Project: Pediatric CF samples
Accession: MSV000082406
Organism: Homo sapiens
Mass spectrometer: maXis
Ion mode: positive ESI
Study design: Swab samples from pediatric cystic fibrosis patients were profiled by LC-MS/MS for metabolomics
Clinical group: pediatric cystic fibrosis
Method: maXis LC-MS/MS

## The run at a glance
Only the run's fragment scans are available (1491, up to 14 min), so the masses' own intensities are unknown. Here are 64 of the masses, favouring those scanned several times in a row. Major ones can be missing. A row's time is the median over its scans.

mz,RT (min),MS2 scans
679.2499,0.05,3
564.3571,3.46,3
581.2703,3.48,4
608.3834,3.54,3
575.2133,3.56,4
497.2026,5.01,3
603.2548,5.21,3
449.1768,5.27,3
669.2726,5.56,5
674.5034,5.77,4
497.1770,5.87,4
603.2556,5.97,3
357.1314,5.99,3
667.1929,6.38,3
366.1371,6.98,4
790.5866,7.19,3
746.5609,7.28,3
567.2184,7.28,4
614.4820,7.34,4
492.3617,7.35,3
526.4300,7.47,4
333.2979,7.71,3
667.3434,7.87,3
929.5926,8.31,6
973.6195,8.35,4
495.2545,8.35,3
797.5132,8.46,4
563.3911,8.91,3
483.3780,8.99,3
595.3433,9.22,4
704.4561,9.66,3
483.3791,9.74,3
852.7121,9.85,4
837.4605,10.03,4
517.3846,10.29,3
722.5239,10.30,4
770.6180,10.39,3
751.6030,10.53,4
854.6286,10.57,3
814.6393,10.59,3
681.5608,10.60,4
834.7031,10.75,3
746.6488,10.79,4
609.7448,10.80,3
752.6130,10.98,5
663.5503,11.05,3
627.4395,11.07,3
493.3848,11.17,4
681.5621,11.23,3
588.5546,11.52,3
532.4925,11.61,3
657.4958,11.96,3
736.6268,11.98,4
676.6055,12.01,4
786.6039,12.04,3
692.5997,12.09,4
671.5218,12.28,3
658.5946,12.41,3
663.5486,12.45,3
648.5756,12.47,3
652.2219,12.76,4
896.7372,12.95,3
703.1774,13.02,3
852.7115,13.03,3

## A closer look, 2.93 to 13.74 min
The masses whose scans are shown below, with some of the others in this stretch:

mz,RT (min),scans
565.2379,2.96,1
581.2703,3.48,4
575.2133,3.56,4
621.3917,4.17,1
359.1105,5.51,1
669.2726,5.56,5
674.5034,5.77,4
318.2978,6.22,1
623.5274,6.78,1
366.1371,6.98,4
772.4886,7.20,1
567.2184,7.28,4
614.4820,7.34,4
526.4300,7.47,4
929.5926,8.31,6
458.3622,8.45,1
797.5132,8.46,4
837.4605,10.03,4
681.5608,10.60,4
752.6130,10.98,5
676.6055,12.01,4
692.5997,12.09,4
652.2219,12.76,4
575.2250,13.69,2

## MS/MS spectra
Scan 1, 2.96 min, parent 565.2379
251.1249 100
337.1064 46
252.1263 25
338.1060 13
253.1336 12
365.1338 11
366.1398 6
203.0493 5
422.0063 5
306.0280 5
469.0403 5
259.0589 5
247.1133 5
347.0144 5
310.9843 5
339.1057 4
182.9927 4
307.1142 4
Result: Tentative composition C30H38NaO9+.
Fragment ions:
- 365.1338: C20H22NaO5+
- 337.1064: C20H17O5+
- 307.1142: C14H20NaO6+
- 259.0589: C14H11O5+
- 251.1249: C12H20NaO4+
- 247.1133: C9H20NaO6+

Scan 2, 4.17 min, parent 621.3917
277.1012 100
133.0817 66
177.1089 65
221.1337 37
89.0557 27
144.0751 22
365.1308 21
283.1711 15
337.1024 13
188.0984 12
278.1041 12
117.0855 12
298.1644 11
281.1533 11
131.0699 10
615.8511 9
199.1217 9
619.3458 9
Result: Low-mass fragments fit 131.0699 C6H11O3+.

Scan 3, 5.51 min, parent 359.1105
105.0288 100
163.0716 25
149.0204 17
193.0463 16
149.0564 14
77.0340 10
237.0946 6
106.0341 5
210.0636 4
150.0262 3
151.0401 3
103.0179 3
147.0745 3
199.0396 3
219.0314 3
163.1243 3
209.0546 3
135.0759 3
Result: Likely formula C19H18O7 ([M+H]+, ion C19H19O7+). Much of the strong signal is not assigned to this ion.

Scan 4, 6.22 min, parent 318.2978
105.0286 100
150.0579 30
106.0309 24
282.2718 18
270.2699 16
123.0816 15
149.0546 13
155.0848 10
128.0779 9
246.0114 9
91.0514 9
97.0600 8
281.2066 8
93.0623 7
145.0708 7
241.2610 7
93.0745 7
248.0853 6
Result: Unassigned.

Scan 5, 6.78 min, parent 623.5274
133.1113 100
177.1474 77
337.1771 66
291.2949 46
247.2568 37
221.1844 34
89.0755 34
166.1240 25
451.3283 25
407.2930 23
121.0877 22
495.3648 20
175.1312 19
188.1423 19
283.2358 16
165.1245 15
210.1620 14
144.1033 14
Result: No annotation.

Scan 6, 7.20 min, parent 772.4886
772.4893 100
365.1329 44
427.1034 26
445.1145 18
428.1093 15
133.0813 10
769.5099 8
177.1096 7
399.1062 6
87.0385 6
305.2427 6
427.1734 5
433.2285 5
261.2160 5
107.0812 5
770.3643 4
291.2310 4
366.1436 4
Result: Low-mass fragments fit 107.0812 C3H11N2O2+.

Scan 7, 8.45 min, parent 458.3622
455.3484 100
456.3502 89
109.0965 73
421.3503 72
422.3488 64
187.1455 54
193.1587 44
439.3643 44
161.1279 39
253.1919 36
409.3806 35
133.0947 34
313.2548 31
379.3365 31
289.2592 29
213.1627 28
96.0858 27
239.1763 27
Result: Tentative composition C29H48NO3+.

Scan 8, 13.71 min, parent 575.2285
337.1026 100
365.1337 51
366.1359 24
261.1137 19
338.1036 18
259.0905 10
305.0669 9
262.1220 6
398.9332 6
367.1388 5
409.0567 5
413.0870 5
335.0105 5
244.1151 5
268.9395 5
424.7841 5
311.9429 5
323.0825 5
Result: Unknown.

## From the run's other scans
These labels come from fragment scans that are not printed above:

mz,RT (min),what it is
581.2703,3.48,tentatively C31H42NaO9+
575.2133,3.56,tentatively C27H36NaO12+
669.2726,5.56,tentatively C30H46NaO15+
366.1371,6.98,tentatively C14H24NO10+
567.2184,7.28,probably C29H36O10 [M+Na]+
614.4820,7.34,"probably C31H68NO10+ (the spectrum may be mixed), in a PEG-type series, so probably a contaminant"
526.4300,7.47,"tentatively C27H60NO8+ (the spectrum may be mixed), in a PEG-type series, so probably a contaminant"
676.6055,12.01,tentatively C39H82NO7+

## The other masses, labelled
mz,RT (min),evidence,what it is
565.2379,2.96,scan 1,tentatively C30H38NaO9+
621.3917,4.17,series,"probably an ethoxylated polymer, one of a series 44.026 Da apart in neutral mass"
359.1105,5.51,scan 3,probably C19H18O7 [M+H]+ (the spectrum may be mixed)
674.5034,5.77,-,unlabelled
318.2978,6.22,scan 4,unlabelled
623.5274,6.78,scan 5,unlabelled
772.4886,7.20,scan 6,unlabelled
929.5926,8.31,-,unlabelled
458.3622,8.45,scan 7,tentatively C29H48NO3+
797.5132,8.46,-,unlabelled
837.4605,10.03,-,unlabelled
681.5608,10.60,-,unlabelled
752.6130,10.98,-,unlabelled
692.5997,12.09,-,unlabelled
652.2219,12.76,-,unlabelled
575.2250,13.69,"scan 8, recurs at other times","unlabelled (perhaps background, or a peak's tail)"